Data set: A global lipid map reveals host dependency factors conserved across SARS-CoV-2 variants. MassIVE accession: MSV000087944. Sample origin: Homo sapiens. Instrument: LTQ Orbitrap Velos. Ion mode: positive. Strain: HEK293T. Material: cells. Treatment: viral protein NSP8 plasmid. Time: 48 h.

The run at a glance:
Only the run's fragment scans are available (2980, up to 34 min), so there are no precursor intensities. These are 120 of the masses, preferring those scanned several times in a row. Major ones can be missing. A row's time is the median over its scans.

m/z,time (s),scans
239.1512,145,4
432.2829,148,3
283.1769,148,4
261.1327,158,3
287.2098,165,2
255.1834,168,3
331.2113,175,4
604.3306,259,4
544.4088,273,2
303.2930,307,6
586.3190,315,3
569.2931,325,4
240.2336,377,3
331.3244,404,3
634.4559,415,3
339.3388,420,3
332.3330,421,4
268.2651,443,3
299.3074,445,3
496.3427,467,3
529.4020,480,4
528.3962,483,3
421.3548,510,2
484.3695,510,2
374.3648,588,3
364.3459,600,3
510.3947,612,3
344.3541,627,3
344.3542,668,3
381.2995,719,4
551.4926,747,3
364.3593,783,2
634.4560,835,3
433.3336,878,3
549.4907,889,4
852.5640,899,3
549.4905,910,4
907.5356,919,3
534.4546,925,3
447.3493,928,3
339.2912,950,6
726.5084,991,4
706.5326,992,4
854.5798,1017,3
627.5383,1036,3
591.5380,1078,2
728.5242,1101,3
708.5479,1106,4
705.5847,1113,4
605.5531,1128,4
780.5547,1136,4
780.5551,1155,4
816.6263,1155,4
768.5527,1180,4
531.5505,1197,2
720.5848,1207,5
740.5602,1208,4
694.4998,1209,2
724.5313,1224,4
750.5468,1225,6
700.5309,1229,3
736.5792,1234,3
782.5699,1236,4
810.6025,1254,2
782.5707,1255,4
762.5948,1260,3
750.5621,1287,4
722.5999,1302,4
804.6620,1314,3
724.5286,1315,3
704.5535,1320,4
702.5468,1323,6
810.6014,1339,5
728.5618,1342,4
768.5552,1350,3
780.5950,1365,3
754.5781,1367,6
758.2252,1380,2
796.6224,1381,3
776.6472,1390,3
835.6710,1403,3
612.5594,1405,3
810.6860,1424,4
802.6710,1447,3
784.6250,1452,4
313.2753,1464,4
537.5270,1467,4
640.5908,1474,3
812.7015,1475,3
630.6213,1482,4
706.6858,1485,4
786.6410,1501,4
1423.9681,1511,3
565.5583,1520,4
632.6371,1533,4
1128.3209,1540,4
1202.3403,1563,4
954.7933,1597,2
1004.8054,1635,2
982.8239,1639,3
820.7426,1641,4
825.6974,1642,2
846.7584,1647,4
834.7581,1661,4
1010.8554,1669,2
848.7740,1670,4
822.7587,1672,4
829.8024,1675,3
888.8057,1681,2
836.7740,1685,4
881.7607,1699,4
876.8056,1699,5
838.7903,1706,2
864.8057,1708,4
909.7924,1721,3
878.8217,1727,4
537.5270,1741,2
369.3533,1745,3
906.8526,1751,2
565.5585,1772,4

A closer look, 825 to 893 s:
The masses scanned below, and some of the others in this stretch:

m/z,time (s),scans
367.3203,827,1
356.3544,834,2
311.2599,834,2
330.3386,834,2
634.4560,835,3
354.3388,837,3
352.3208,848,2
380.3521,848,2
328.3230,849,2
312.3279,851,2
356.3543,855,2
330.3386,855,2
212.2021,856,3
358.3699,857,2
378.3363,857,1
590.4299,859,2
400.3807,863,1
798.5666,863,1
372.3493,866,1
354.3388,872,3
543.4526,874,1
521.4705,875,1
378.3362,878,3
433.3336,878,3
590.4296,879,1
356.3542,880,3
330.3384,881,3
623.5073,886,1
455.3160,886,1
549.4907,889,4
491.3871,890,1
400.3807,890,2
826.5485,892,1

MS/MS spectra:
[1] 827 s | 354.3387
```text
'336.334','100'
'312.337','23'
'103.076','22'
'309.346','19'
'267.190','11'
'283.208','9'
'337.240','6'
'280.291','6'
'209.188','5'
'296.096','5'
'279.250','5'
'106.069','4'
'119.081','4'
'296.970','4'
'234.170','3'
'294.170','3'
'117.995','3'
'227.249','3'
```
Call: Tentative composition C22H44NO2+. A better scan would help confirm this. Much of the strong signal is not assigned to this ion.

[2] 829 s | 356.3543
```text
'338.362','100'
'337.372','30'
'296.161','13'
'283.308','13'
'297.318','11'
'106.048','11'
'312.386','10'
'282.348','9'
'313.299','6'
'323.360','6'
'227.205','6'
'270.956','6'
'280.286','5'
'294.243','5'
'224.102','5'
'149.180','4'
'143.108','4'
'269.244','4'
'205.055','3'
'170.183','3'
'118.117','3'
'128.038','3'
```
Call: Tentative composition C22H46NO2+. Much of the strong signal is not assigned to this ion.

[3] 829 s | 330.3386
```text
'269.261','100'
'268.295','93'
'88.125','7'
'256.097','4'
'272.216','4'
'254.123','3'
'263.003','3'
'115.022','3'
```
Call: Tentative composition C20H44NO2+. Much of the strong signal is not assigned to this ion.

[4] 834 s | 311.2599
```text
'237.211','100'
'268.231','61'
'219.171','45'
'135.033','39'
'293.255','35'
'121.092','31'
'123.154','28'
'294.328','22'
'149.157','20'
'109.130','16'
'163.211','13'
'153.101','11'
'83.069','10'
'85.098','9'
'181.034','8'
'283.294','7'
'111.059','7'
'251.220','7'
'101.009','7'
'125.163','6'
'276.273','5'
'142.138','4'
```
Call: The ion is C19H35O3+. A better scan would help confirm this. Much of the strong signal is not assigned to this ion.

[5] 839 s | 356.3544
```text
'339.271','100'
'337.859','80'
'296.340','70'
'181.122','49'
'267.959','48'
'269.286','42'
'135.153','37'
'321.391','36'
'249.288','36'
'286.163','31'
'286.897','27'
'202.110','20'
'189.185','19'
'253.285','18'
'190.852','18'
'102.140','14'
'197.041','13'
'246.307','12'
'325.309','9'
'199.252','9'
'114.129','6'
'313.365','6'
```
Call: Tentative composition C22H46NO2+. Much of the strong signal is not assigned to this ion.

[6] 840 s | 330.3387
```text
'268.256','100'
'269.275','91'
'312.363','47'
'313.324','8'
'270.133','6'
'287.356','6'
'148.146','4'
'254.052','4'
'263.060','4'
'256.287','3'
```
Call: Tentative composition C20H44NO2+. A better scan would help confirm this. Much of the strong signal is not assigned to this ion.

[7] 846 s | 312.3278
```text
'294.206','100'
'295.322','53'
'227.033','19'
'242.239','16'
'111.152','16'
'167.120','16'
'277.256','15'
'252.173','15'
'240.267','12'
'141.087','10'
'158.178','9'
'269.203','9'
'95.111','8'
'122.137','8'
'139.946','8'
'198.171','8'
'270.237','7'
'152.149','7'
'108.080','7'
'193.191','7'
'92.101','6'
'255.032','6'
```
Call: Tentative composition C20H42NO+. A better scan would help confirm this. Much of the strong signal is not assigned to this ion.

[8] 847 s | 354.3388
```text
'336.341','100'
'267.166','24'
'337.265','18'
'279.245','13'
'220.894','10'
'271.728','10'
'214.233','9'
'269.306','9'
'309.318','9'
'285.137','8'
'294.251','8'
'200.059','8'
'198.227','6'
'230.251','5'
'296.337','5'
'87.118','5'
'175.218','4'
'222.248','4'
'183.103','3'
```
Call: Tentative composition C22H44NO2+. A better scan would help confirm this. Much of the strong signal is not assigned to this ion.

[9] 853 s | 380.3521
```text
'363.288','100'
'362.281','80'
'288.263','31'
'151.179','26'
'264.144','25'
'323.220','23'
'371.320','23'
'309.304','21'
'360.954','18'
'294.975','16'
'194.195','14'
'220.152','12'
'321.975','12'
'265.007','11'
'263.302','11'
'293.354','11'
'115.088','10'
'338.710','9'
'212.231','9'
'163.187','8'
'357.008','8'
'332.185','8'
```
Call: Tentative composition C22H47NNaO2+. Another ion of the same compound would help confirm this. Much of the strong signal is not assigned to this ion.

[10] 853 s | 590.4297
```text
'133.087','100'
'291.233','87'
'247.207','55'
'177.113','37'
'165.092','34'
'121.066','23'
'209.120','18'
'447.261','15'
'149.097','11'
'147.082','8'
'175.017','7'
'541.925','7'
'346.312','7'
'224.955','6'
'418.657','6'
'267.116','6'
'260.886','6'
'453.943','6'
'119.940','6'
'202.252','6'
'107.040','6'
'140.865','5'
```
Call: Tentatively CCCCCCCCCc1ccc(OCCOCCOCCOCCOCCOCCOCCOCCO)cc1 or a related isomer (C31H56O9, [M+NH4]+). Confidence 0.52.
Fragment ions: 121.066 = C8H9O+; 147.082 = C10H11O+; 149.097 = C10H13O+; 165.092 = C10H13O2+; 247.207 = C17H27O+; 291.233 = C19H31O2+; 447.261 = C22H39O9+ (loss of C9H21N)
Structure candidates for C31H56O9 [M+NH4]+, most likely first: CCCCCCCCCc1ccc(OCCOCCOCCOCCOCCOCCOCCOCCO)cc1 (0.33); CCC(C)CCC(CC)c1ccc(OCCOCCOCCOCCOCCOCCOCCOCCO)cc1 (0.04); CCCCCCC(C)(C)c1ccc(OCCOCCOCCOCCOCCOCCOCCOCCO)cc1 (0.04); CCCCC(CCCC)c1ccc(OCCOCCOCCOCCOCCOCCOCCOCCO)cc1 (0.03); none of these (0.56)

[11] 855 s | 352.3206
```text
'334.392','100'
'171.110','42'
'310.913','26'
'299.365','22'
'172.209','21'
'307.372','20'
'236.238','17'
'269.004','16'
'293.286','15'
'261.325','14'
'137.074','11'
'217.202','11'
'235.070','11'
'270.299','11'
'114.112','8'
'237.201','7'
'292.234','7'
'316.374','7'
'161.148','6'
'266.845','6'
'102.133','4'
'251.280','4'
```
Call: Tentative composition C20H43NNaO2+. Another ion of the same compound would help confirm this. Much of the strong signal is not assigned to this ion.

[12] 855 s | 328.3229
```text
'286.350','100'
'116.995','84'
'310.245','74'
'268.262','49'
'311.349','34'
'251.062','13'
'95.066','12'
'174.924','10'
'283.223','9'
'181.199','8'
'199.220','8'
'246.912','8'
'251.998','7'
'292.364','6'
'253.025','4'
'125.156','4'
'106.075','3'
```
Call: Tentative composition C20H42NO2+. Much of the strong signal is not assigned to this ion.

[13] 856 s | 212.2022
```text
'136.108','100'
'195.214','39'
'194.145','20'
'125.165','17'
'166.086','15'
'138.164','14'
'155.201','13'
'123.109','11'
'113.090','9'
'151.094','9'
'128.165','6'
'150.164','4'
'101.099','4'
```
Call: Tentative composition C13H26NO+. A better scan would help confirm this. Much of the strong signal is not assigned to this ion.

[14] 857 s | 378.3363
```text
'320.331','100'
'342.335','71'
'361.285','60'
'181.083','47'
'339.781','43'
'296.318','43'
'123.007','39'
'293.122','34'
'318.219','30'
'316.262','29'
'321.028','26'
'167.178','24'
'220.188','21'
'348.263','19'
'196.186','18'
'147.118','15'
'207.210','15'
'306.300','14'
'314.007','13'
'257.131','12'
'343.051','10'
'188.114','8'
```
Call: Tentative composition C22H45NNaO2+. Another ion of the same compound would help confirm this. Much of the strong signal is not assigned to this ion.

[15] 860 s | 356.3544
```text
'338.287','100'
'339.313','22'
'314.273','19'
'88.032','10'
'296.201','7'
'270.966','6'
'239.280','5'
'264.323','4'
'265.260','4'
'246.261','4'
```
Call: Tentative composition C22H46NO2+. Much of the strong signal is not assigned to this ion.

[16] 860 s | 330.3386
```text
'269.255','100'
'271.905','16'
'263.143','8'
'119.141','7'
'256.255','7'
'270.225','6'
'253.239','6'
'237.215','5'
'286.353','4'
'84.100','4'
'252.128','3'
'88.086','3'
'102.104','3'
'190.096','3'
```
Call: Tentative composition C20H44NO2+. Much of the strong signal is not assigned to this ion.

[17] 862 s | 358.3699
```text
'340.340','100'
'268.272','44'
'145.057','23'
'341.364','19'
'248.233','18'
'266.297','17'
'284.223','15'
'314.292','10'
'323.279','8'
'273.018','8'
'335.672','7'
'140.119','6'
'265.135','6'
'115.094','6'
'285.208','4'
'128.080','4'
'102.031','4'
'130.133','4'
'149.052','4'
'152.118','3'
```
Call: Tentative composition C22H48NO2+.

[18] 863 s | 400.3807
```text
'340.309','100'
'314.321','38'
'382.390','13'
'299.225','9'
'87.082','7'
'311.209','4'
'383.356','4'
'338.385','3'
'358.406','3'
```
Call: The ion is C24H50NO3+. Much of the strong signal is not assigned to this ion.

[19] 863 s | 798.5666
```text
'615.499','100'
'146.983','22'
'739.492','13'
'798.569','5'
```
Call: C42H82NNaO9P+; most likely C42H82NO9P as [M+Na]+. No structure assigned. Confidence 0.76.
Fragment ions: 146.983 = C2H5NaO4P+; 615.499 = C37H68NaO5+ (loss of C5H14NO4P); 739.492 = C39H73NaO9P+ (loss of C3H9N); 798.569 = C42H82NNaO9P+ precursor

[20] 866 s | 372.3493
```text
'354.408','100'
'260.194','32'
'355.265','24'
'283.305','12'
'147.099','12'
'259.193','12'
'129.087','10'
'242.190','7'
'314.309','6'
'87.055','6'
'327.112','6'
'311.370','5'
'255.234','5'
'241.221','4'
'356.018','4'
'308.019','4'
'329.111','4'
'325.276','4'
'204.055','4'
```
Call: Tentative composition C22H46NO3+. Much of the strong signal is not assigned to this ion.

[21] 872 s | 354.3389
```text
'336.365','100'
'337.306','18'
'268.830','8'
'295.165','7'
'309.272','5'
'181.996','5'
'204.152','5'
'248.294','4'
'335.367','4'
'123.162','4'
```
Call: The ion is C22H44NO2+. A better scan would help confirm this. Much of the strong signal is not assigned to this ion.

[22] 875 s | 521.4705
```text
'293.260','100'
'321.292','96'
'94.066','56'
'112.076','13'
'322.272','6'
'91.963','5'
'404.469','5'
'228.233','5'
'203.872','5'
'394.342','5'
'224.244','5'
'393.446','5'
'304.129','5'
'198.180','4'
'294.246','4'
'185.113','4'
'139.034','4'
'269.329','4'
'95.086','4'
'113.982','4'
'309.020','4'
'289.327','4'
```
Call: Formula candidates: C32H61N2O3+, score 0.80. Top candidate: [M+H]+ of C32H60N2O3. If C32H61N2O3+: fragments: 393.446 C28H57+, 321.292 C20H37N2O+, 293.260 C18H33N2O+, 228.233 C14H30NO+, 112.076 C6H10NO+, 95.086 C7H11+, 94.066 C6H8N+. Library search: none.

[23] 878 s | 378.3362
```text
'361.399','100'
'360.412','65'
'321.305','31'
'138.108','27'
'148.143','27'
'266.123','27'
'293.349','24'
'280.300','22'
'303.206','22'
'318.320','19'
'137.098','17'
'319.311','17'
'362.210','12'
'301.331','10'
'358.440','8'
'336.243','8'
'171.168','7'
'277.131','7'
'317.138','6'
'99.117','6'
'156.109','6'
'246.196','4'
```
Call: Tentative composition C22H45NNaO2+. Another ion of the same compound would help confirm this. Much of the strong signal is not assigned to this ion.

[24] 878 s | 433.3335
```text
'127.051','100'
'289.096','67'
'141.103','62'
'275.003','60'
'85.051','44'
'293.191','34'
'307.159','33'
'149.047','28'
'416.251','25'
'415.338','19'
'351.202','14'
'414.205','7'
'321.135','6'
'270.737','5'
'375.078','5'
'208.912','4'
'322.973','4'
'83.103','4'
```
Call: Tentative composition C27H45O4+. A better scan would help confirm this. Much of the strong signal is not assigned to this ion.

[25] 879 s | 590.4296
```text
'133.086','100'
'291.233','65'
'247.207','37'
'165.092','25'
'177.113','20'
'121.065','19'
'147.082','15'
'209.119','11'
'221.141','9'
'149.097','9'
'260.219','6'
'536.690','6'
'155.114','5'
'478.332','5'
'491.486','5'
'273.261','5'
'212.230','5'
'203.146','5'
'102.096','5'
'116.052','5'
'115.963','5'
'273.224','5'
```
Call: Tentatively CCCCCCCCCc1ccc(OCCOCCOCCOCCOCCOCCOCCOCCO)cc1 or a related isomer (C31H56O9, [M+NH4]+). Confidence 0.52.
Fragment ions: 121.065 = C8H9O+; 147.082 = C10H11O+; 149.097 = C10H13O+; 165.092 = C10H13O2+; 209.119 = C12H17O3+; 247.207 = C17H27O+; 273.224 = C19H29O+; 291.233 = C19H31O2+
Structure candidates for C31H56O9 [M+NH4]+, most likely first: CCCCCCCCCc1ccc(OCCOCCOCCOCCOCCOCCOCCOCCO)cc1 (0.33); CCC(C)CCC(CC)c1ccc(OCCOCCOCCOCCOCCOCCOCCOCCO)cc1 (0.04); CCCCCCC(C)(C)c1ccc(OCCOCCOCCOCCOCCOCCOCCOCCO)cc1 (0.04); CCCCC(CCCC)c1ccc(OCCOCCOCCOCCOCCOCCOCCOCCO)cc1 (0.03); none of these (0.56)

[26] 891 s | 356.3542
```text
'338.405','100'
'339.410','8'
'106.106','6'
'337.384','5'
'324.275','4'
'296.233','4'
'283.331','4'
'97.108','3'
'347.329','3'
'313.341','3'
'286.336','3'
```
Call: The ion is C22H46NO2+. Much of the strong signal is not assigned to this ion.

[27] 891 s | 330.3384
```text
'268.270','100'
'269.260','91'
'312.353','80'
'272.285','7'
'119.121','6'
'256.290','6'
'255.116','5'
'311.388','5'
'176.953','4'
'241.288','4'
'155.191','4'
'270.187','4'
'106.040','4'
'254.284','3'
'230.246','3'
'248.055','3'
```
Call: The ion is C20H44NO2+. A better scan would help confirm this. Much of the strong signal is not assigned to this ion.

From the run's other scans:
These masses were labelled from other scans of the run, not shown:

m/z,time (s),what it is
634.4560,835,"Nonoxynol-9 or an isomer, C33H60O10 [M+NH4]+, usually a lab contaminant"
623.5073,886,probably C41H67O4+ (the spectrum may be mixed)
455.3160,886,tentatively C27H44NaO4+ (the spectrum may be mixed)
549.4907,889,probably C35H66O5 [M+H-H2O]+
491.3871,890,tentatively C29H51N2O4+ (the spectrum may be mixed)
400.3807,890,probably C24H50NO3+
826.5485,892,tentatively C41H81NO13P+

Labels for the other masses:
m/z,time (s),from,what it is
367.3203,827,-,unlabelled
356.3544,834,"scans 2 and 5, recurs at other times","tentatively C22H46NO2+ (the spectrum may be mixed) (perhaps background, or a peak's tail)"
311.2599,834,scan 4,probably C19H35O3+ (the spectrum may be mixed)
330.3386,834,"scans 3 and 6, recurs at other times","tentatively C20H44NO2+ (the spectrum may be mixed) (perhaps background, or a peak's tail)"
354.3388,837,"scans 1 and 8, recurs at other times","tentatively C22H44NO2+ (the spectrum may be mixed) (perhaps background, or a peak's tail)"
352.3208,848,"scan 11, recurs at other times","tentatively C20H43NNaO2+ (the spectrum may be mixed) (perhaps background, or a peak's tail)"
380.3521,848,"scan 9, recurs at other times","tentatively C22H47NNaO2+ (the spectrum may be mixed) (perhaps background, or a peak's tail)"
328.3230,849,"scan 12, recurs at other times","tentatively C20H42NO2+ (the spectrum may be mixed) (perhaps background, or a peak's tail)"
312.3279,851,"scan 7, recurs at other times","tentatively C20H42NO+ (the spectrum may be mixed) (perhaps background, or a peak's tail)"
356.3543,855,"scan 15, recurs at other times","tentatively C22H46NO2+ (the spectrum may be mixed) (perhaps background, or a peak's tail)"
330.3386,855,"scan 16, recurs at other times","tentatively C20H44NO2+ (the spectrum may be mixed) (perhaps background, or a peak's tail)"
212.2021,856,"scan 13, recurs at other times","tentatively C13H26NO+ (the spectrum may be mixed) (perhaps background, or a peak's tail)"
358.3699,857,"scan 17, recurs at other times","tentatively C22H48NO2+ (perhaps background, or a peak's tail)"
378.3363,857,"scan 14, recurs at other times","tentatively C22H45NNaO2+ (the spectrum may be mixed) (perhaps background, or a peak's tail)"
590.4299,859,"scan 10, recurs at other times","tentatively CCCCCCCCCc1ccc(OCCOCCOCCOCCOCCOCCOCCOCCO)cc1 or an isomer, C31H56O9 [M+NH4]+, usually a lab contaminant (perhaps background, or a peak's tail)"
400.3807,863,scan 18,probably C24H50NO3+ (the spectrum may be mixed)
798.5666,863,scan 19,probably C42H82NO9P [M+Na]+
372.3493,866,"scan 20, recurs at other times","tentatively C22H46NO3+ (the spectrum may be mixed) (perhaps background, or a peak's tail)"
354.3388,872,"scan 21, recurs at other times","probably C22H44NO2+ (the spectrum may be mixed) (perhaps background, or a peak's tail)"
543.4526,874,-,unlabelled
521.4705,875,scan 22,unlabelled
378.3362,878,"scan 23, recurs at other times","tentatively C22H45NNaO2+ (the spectrum may be mixed) (perhaps background, or a peak's tail)"
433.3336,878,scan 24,tentatively C27H45O4+ (the spectrum may be mixed)
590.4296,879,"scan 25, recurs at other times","tentatively CCCCCCCCCc1ccc(OCCOCCOCCOCCOCCOCCOCCOCCO)cc1 or an isomer, C31H56O9 [M+NH4]+, usually a lab contaminant (perhaps background, or a peak's tail)"
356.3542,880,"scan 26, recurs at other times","probably C22H46NO2+ (the spectrum may be mixed) (perhaps background, or a peak's tail)"
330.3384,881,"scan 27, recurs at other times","probably C20H44NO2+ (the spectrum may be mixed) (perhaps background, or a peak's tail)"